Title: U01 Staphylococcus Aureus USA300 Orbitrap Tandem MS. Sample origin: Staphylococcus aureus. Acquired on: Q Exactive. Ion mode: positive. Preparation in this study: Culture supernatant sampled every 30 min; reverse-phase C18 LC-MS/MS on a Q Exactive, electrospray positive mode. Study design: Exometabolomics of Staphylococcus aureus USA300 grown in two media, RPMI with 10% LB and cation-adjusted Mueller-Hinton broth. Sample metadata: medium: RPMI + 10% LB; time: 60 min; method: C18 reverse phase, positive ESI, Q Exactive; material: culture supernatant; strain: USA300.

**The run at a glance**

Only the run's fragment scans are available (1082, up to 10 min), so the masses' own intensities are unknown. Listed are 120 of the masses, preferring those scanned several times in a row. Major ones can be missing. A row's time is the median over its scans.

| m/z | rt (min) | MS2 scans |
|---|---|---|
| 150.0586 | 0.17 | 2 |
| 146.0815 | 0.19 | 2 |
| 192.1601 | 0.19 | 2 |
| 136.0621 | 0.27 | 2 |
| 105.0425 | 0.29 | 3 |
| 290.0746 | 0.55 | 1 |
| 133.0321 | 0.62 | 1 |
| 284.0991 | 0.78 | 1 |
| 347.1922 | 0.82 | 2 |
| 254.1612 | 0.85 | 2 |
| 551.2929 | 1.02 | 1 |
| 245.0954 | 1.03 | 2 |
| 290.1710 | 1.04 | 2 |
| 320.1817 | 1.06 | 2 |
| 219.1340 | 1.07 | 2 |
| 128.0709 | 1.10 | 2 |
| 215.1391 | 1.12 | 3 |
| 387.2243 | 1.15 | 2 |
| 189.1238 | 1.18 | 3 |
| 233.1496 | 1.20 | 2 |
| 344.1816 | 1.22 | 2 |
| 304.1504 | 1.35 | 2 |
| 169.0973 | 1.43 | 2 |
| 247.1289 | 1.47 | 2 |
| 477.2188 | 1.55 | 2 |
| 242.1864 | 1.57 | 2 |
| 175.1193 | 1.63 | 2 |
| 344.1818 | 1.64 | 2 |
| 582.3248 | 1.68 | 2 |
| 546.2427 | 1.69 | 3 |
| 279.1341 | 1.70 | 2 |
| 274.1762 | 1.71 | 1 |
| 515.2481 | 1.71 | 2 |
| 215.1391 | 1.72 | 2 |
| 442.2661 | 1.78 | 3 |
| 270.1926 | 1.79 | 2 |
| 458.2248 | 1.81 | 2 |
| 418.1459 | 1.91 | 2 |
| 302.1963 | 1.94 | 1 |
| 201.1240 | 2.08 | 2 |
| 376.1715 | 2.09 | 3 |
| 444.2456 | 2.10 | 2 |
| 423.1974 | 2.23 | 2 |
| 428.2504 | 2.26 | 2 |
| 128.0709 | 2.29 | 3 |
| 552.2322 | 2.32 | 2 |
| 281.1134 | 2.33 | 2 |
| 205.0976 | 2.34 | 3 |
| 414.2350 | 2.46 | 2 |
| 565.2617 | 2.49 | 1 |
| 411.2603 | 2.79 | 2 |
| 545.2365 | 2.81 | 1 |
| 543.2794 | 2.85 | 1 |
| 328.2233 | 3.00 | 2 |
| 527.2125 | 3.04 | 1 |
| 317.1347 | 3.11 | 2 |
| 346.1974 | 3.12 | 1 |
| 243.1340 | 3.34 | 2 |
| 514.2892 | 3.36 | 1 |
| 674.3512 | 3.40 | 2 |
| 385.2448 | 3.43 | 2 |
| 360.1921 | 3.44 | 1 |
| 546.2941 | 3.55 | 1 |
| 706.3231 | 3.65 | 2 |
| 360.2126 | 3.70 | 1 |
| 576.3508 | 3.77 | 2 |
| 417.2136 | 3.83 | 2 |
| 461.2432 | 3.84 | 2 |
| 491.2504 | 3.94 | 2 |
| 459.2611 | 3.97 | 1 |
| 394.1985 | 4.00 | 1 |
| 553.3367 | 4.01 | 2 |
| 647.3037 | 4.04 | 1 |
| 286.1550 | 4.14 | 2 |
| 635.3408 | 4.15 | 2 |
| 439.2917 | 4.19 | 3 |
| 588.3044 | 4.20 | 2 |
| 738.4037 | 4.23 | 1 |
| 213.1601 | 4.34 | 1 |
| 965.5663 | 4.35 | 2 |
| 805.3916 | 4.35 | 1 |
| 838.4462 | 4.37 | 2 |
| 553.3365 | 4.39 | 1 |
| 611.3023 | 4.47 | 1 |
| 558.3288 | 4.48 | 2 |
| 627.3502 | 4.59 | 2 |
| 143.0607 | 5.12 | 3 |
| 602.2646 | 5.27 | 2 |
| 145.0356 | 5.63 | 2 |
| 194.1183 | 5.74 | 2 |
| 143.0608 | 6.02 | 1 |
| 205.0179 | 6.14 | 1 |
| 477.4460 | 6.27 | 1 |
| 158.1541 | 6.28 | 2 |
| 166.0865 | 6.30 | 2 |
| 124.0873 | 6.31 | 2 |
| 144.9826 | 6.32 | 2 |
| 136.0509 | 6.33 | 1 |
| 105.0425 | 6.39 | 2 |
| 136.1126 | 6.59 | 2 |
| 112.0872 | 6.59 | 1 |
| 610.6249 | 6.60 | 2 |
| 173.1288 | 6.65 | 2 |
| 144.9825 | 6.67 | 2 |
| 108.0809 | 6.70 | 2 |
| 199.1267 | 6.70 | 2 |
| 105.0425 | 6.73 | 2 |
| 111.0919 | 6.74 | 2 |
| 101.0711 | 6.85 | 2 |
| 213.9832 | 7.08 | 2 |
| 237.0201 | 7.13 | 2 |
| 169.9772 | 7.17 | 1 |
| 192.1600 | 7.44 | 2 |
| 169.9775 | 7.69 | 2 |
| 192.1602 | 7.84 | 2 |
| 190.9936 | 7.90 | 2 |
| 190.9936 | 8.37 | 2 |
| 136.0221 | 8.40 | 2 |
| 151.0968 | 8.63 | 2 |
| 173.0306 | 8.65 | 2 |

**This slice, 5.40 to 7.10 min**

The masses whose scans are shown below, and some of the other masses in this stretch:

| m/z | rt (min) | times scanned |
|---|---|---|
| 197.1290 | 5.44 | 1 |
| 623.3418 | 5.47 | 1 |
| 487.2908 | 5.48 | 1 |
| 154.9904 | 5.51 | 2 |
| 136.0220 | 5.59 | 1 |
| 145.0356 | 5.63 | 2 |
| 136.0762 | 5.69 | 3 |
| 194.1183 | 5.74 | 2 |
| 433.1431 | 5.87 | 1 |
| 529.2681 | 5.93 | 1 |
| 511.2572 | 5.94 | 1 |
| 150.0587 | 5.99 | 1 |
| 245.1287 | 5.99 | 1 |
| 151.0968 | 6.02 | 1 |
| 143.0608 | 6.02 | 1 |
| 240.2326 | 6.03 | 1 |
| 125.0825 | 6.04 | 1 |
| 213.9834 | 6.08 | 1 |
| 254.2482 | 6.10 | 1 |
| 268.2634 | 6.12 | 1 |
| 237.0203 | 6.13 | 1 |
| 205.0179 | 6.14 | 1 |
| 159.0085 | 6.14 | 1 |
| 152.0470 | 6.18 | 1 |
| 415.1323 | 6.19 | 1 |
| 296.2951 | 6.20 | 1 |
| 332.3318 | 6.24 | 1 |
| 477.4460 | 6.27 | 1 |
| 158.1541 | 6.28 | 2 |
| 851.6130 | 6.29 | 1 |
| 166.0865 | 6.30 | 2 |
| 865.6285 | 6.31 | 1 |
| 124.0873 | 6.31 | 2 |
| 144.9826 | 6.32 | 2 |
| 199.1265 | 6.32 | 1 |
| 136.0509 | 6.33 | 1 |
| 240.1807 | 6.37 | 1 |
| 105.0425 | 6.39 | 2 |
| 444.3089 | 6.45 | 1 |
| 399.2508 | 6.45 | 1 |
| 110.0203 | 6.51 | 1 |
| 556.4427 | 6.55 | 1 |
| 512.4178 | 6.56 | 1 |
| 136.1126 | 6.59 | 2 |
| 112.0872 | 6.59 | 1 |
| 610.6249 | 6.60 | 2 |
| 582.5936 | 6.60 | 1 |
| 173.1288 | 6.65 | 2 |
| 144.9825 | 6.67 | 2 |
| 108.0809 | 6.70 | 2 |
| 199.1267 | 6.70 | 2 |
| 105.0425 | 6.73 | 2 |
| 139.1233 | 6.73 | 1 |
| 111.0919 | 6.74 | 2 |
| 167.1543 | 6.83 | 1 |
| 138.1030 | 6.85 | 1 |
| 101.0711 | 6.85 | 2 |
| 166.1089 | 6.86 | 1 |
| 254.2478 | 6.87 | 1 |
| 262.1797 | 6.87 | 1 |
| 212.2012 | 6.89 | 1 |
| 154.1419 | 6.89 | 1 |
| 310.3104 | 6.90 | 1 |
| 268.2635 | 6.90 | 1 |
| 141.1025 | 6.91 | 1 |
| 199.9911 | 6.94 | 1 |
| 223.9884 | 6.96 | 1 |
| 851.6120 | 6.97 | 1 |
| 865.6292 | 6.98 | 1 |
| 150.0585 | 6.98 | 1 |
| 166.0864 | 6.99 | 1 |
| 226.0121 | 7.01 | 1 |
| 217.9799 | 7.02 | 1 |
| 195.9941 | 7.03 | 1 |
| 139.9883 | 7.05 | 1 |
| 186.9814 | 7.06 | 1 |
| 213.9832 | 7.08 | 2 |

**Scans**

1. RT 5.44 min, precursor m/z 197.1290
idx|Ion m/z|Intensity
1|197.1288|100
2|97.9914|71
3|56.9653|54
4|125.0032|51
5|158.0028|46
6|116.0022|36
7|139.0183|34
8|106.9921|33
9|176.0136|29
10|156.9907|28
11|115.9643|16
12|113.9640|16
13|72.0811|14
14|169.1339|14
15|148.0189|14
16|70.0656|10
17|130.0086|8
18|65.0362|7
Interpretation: Losses from the precursor: CO to 169.1339. Fragments with one fitting formula: 169.1339 C9H17N2O+, 72.0811 C4H10N+, 70.0656 C4H8N+.

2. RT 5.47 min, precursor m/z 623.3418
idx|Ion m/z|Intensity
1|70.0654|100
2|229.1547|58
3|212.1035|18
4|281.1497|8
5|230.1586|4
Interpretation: Best ion formula, uncertain: C29H47N6O9+. (p = 0.81).
Peak formulas, by exact mass:
70.0654 C4H8N+
212.1035 C9H14N3O3+
229.1547 C11H21N2O3+
281.1497 C14H21N2O4+

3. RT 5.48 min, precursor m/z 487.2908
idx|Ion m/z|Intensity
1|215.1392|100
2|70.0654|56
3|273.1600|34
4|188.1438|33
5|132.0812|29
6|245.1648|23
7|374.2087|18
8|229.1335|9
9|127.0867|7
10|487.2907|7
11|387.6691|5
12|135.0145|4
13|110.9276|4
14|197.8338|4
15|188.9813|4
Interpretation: Formula candidates: C22H45N2NaO6P+ 0.09. Fragments with one fitting formula: 132.0812 C9H10N+, 127.0867 C6H11N2O+, 70.0654 C4H8N+. Commonly read as 70.0654 (proline immonium), though other structures fit.

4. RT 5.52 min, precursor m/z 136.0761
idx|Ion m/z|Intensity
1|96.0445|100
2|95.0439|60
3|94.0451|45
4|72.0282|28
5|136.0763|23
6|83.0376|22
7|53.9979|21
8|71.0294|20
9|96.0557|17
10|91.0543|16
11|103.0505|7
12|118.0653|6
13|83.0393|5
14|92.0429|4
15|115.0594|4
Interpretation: Ion formula C8H10NO+; adduct and structure open.

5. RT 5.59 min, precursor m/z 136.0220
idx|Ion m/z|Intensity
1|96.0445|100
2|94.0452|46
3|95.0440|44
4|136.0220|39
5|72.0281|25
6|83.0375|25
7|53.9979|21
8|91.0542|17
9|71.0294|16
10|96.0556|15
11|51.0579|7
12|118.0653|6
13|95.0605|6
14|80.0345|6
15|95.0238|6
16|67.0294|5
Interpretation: No confident match or formula.

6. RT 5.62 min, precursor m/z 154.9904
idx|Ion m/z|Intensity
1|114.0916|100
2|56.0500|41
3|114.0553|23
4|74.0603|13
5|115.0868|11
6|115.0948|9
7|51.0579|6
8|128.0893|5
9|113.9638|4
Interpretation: Unassigned.

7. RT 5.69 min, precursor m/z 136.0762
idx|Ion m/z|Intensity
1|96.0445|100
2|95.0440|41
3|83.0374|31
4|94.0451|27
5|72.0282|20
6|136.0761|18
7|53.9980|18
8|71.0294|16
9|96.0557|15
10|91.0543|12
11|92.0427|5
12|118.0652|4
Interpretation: Ion formula C8H10NO+; adduct and structure open. (p = 0.96).
Peak formulas, by exact mass:
53.9980 C2NO+ loss of C6H10
91.0543 C7H7+ loss of CH3NO
96.0445 C5H6NO+ loss of C3H4
118.0652 C8H8N+ loss of H2O
136.0761 precursor

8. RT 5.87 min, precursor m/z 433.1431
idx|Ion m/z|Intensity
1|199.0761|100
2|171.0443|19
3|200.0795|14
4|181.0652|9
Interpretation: Likely CCOc1ccc2ccccc2c1C(=O)NC(C(=O)O)C1NC(C(=O)O)C(C)(C)S1 (C21H24N2O6S, [M+H]+). (p = 0.70).
Possible structures for C21H24N2O6S [M+H]+ (probability):
0.70 CCOc1ccc2ccccc2c1C(=O)NC(C(=O)O)C1NC(C(=O)O)C(C)(C)S1
0.30 not listed
Peak formulas, by exact mass:
199.0761 C13H11O2+ (*C(=O)c1c(OCC)ccc2ccccc12)

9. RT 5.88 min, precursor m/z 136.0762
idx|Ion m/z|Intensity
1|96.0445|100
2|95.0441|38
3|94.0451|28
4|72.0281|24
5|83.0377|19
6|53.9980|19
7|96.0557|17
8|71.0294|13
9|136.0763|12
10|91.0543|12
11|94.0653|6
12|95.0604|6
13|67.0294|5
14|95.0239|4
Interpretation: Ion formula C8H10NO+; adduct and structure open. (p = 0.96).
Peak formulas, by exact mass:
53.9980 C2NO+ loss of C6H10
91.0543 C7H7+ loss of CH3NO
94.0653 C6H8N+ loss of C2H2O
96.0445 C5H6NO+ loss of C3H4
136.0763 precursor

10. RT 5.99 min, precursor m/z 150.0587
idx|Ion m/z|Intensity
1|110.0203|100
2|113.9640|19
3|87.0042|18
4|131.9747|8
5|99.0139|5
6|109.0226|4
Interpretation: Ion formula C5H12NO2S+; adduct and structure open. Much of the strong signal is not assigned to this ion.

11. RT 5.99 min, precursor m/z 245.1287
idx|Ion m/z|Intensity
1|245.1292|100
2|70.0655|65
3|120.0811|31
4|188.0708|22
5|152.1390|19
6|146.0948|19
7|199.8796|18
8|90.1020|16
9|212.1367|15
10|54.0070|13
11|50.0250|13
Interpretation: [M+H]+ of C14H16N2O2; a weak lead is cyclo(L-Phe-D-Pro), O=C1NC(Cc2ccccc2)C(=O)N2CCCC12 or something close to it. (p = 0.61). Likely class: Carboxylic acids and derivatives.
Peak formulas, by exact mass:
70.0655 C4H8N+
120.0811 C8H10N+
188.0708 C11H10NO2+ loss of C3H7N
245.1292 precursor

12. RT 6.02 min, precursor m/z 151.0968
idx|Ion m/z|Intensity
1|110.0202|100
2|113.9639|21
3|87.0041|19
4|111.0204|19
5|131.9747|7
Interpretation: Best ion formula, uncertain: C6H15O4+. Much of the strong signal is not assigned to this ion.

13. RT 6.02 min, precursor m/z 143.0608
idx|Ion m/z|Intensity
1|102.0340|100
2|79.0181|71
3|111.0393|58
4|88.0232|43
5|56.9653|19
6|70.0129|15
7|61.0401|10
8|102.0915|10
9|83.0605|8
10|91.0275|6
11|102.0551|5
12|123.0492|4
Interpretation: Fragments with one fitting formula: 102.0340 C7H4N+.

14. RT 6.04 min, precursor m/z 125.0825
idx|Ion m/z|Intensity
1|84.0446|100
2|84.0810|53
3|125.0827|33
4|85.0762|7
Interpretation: Fragments with one fitting formula: 84.0810 C5H10N+, 84.0446 C4H6NO+. Commonly read as 84.0810 (lysine or pipecolate immonium), 84.0446 (glutamate or glutamine fragment), though other structures fit.

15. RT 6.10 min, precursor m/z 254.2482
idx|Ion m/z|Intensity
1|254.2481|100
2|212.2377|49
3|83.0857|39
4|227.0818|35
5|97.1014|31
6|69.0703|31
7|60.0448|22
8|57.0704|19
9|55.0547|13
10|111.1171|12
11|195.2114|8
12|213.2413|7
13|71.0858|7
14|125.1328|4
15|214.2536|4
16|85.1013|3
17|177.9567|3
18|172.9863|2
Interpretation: Ion C16H32NO+, likely [M+H]+ of C16H31NO; structure open. (p = 0.80).
Peak formulas, by exact mass:
55.0547 C4H7+
57.0704 C4H9+
60.0448 C2H6NO+
69.0703 C5H9+
71.0858 C5H11+
83.0857 C6H11+
85.1013 C6H13+
97.1014 C7H13+
111.1171 C8H15+
125.1328 C9H17+
195.2114 C14H27+ loss of C2H5NO
212.2377 C14H30N+ loss of C2H2O
254.2481 precursor

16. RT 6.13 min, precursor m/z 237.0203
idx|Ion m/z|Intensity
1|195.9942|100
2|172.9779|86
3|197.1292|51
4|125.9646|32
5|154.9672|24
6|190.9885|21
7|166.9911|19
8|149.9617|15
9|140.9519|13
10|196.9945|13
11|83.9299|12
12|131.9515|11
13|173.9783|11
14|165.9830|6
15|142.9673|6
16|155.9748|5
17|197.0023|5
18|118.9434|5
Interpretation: Likely metal adduct ion. (p = 0.66)

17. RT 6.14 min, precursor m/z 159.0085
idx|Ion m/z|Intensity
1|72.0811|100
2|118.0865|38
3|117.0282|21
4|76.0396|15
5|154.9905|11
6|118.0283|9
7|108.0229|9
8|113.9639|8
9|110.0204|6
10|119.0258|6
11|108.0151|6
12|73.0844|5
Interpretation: Unknown.

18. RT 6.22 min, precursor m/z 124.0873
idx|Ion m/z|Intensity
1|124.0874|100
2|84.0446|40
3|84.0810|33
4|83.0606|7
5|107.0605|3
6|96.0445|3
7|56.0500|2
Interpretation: Ion C6H10N3+, likely [M+H]+ of C6H9N3; structure open. (p = 0.98).
Possible structures for C6H9N3 [M+H]+ (probability):
0.44 2-amino-4,6-dimethylpyrimidine, Cc1cc(C)nc(N)n1
0.07 2,5-dimethylpyrimidin-4-amine, Cc1ncc(C)c(N)n1
0.49 not listed
Peak formulas, by exact mass:
56.0500 C3H6N+ loss of C3H4N2
83.0606 C4H7N2+ loss of C2H3N
84.0810 C5H10N+ loss of CN2
107.0605 C6H7N2+ loss of NH3
124.0874 precursor

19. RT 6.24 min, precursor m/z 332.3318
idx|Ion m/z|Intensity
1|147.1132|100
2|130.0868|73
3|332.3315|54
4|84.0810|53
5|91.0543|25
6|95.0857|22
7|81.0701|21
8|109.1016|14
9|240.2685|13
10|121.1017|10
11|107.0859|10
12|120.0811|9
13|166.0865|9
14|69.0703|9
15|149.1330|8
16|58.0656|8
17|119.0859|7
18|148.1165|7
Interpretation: Fragments with one fitting formula: 149.1330 C11H17+, 130.0868 C6H12NO2+, 121.1017 C9H13+, 120.0811 C8H10N+, 119.0859 C9H11+, 109.1016 C8H13+, 107.0859 C8H11+, 95.0857 C7H11+, 91.0543 C7H7+, 84.0810 C5H10N+, 81.0701 C6H9+, 69.0703 C5H9+, 58.0656 C3H8N+. Commonly read as 91.0543 (benzyl or tropylium), 84.0810 (lysine or pipecolate immonium), though other structures fit.

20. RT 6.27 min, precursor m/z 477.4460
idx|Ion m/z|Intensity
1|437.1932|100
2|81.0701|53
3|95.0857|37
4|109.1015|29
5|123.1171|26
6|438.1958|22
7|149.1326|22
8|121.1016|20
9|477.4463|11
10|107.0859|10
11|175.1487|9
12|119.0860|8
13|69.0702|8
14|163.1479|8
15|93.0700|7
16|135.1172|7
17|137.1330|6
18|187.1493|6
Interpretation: Fragments with one fitting formula: 149.1326 C11H17+, 137.1330 C10H17+, 135.1172 C10H15+, 123.1171 C9H15+, 121.1016 C9H13+, 119.0860 C9H11+, 109.1015 C8H13+, 107.0859 C8H11+, 95.0857 C7H11+, 93.0700 C7H9+, 81.0701 C6H9+, 69.0702 C5H9+.

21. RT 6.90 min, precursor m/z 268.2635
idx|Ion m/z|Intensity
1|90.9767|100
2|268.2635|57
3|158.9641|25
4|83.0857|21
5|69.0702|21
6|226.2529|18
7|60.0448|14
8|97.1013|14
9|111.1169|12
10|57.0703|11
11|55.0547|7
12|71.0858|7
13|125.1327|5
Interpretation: Best ion formula, uncertain: C17H34NO+.

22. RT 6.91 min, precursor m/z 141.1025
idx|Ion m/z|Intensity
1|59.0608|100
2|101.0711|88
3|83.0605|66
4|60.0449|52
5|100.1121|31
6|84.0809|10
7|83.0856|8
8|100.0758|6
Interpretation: Ion C7H13N2O+, likely [M+H]+ of C7H12N2O; structure open. (p = 0.76).
Peak formulas, by exact mass:
59.0608 C2H7N2+ loss of C5H6O
60.0449 C2H6NO+ loss of C5H7N
83.0605 C4H7N2+ loss of C3H6O
83.0856 C6H11+ loss of CH2N2O
84.0809 C5H10N+ loss of C2H3NO
100.0758 C5H10NO+ loss of C2H3N
101.0711 C4H9N2O+ loss of C3H4

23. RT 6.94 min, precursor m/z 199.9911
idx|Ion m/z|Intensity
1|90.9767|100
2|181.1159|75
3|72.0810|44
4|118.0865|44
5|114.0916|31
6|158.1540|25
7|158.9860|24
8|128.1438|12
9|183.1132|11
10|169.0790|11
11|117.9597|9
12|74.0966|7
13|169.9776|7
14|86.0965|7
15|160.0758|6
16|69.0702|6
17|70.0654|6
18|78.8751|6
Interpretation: No annotation.

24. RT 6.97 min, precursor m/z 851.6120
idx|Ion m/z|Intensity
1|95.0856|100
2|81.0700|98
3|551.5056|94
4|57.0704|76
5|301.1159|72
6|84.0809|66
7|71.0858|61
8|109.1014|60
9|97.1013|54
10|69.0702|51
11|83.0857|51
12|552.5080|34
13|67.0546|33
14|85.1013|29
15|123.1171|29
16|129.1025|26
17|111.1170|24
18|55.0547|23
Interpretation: Best ion formula, uncertain: C44H88N2O11P+. (p = 0.60).
Possible structures for C44H87N2O11P [M+H]+ (probability):
0.19 CCCCCCCCCCCCCCCCC(=O)OCC(COP(=O)(O)OCC(O)COC(=O)C(N)CCCCN)OC(=O)CCCCCCCCCCCCCC
0.09 CCC(C)CCCCCCCCCCCCC(=O)OCC(COP(=O)(O)OCC(O)COC(=O)C(N)CCCCN)OC(=O)CCCCCCCCCCC(C)CC
0.04 CCCCCCCCCCCCCCCCC(=O)OC(COC(=O)CCCCCCCCCCCCCC)COP(=O)(O)OCC(O)COC(=O)C(N)CCCCN (in silico)
0.04 CCCCCCCCCCCCCCCC(=O)OCC(COP(=O)(O)OCC(O)COC(=O)C(N)CCCCN)OC(=O)CCCCCCCCCCCCCCC
0.64 not listed
Peak formulas, by exact mass:
55.0547 C4H7+
57.0704 C4H9+
67.0546 C5H7+
69.0702 C5H9+
71.0858 C5H11+
81.0700 C6H9+
83.0857 C6H11+
84.0809 C5H10N+
85.1013 C6H13+
95.0856 C7H11+
97.1013 C7H13+
109.1014 C8H13+
111.1170 C8H15+
123.1171 C9H15+
129.1025 C6H13N2O+
301.1159 C9H22N2O7P+
551.5056 C35H67O4+

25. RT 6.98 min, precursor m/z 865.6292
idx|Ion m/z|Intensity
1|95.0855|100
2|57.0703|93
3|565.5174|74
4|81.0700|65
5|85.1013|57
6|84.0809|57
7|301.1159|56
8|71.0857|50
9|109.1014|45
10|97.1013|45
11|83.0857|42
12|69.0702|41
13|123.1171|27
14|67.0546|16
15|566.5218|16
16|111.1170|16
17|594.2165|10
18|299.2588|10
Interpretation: Fragments with one fitting formula: 123.1171 C9H15+, 111.1170 C8H15+, 109.1014 C8H13+, 97.1013 C7H13+, 95.0855 C7H11+, 85.1013 C6H13+, 84.0809 C5H10N+, 83.0857 C6H11+, 81.0700 C6H9+, 71.0857 C5H11+, 69.0702 C5H9+, 67.0546 C5H7+, 57.0703 C4H9+. Commonly read as 84.0809 (lysine or pipecolate immonium), though other structures fit.

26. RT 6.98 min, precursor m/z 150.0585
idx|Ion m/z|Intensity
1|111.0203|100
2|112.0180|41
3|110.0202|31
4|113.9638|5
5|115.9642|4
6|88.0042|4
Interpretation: Best ion formula, uncertain: C5H12NO2S+. This spectrum alone may not be enough to confirm it. Much of the strong signal is not assigned to this ion.

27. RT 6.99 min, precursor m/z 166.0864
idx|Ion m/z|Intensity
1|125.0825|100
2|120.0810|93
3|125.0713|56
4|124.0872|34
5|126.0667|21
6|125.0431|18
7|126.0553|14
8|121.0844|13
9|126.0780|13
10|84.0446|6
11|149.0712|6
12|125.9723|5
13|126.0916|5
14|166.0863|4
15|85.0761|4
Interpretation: Ion C9H12NO2+, likely [M+H]+ of C9H11NO2; structure open.

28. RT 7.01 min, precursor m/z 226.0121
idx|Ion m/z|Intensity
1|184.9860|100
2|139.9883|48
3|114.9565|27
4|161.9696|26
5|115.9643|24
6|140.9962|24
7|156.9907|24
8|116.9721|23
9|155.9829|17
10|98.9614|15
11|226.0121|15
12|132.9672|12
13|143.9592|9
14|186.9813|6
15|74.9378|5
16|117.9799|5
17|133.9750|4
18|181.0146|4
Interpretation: Likely inorganic or metal-containing ion. (p = 0.80)

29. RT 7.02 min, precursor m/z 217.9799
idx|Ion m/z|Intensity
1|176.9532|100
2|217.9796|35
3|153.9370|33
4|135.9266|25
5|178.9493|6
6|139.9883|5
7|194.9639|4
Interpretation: Likely inorganic or metal-containing ion. (p = 0.80)

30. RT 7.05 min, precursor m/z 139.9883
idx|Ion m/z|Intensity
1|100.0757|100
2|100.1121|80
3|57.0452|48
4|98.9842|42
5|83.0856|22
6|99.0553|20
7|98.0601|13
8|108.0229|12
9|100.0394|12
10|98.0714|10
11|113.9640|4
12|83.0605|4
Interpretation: No confident match or formula.

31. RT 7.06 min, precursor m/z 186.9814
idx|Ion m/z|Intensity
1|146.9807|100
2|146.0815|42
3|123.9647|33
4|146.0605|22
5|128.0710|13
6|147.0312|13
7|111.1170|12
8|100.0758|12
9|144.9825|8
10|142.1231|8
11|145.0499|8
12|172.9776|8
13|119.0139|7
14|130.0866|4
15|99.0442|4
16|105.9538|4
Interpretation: Not annotated.

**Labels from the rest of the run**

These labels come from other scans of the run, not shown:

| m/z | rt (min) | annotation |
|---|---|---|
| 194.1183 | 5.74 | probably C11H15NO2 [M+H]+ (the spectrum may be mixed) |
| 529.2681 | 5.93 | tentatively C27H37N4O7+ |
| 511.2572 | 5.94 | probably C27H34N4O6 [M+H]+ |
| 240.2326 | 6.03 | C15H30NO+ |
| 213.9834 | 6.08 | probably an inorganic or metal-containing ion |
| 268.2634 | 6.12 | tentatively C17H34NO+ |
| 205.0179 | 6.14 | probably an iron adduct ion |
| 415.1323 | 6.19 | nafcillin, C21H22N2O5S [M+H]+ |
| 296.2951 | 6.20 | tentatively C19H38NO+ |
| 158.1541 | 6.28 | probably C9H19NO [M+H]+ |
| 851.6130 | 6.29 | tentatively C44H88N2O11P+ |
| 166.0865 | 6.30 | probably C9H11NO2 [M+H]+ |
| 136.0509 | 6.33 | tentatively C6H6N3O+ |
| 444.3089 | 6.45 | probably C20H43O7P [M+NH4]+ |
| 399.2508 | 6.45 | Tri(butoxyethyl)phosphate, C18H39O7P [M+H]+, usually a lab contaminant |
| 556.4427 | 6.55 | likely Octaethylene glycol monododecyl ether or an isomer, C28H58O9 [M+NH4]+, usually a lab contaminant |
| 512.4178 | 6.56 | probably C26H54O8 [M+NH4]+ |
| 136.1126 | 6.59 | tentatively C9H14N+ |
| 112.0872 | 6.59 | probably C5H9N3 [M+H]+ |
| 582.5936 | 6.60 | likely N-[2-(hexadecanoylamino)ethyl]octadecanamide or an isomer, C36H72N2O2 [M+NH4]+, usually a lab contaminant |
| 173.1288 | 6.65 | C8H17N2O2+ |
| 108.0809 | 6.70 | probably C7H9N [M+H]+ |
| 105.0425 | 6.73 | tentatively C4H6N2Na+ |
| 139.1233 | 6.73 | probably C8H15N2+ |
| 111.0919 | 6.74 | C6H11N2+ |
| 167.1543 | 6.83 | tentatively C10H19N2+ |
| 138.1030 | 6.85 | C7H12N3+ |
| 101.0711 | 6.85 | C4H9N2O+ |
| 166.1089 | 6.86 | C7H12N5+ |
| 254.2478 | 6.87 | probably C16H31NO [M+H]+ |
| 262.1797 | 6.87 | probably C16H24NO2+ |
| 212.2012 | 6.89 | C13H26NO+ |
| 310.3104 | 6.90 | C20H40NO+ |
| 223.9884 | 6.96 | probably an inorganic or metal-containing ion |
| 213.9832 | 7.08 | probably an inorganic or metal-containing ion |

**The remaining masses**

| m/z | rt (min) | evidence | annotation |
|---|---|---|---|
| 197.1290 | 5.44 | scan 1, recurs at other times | unassigned (perhaps background, or a peak's tail) |
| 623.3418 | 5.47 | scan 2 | tentatively C29H47N6O9+ |
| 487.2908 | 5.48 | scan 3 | unassigned |
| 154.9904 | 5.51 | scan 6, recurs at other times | unassigned (perhaps background, or a peak's tail) |
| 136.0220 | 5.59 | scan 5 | unassigned |
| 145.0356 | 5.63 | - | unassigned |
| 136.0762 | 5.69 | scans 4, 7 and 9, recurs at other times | probably C8H10NO+ (perhaps background, or a peak's tail) |
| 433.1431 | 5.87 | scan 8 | likely CCOc1ccc2ccccc2c1C(=O)NC(C(=O)O)C1NC(C(=O)O)C(C)(C)S1, C21H24N2O6S [M+H]+ |
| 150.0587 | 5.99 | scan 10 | probably C5H12NO2S+ (the spectrum may be mixed) |
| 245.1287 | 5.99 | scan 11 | tentatively cyclo(L-Phe-D-Pro) or an isomer, C14H16N2O2 [M+H]+ |
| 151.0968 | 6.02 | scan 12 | tentatively C6H15O4+ (the spectrum may be mixed) |
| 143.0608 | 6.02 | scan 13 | unassigned |
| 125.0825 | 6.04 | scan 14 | unassigned |
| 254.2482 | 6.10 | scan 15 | probably C16H31NO [M+H]+ |
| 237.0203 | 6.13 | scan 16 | probably a metal adduct ion |
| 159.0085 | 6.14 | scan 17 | unassigned |
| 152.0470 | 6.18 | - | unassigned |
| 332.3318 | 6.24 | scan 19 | unassigned |
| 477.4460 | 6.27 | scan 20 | unassigned |
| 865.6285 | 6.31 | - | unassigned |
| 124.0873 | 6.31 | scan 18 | probably C6H9N3 [M+H]+ |
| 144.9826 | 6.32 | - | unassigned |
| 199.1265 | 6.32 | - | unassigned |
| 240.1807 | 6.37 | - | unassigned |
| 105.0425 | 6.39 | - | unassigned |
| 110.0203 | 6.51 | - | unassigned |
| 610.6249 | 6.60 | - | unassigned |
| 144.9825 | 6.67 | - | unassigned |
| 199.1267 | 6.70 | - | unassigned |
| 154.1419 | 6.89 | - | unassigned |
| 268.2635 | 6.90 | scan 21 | tentatively C17H34NO+ |
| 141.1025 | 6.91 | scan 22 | probably C7H12N2O [M+H]+ |
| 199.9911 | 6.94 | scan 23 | unassigned |
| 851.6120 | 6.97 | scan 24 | tentatively C44H88N2O11P+ |
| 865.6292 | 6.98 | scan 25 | unassigned |
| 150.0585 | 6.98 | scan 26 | tentatively C5H12NO2S+ (the spectrum may be mixed) |
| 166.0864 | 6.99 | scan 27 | probably C9H11NO2 [M+H]+ |
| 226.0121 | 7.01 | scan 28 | probably an inorganic or metal-containing ion |
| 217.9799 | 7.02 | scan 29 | probably an inorganic or metal-containing ion |
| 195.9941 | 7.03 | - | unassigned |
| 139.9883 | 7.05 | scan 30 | unassigned |
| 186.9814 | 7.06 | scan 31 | unassigned |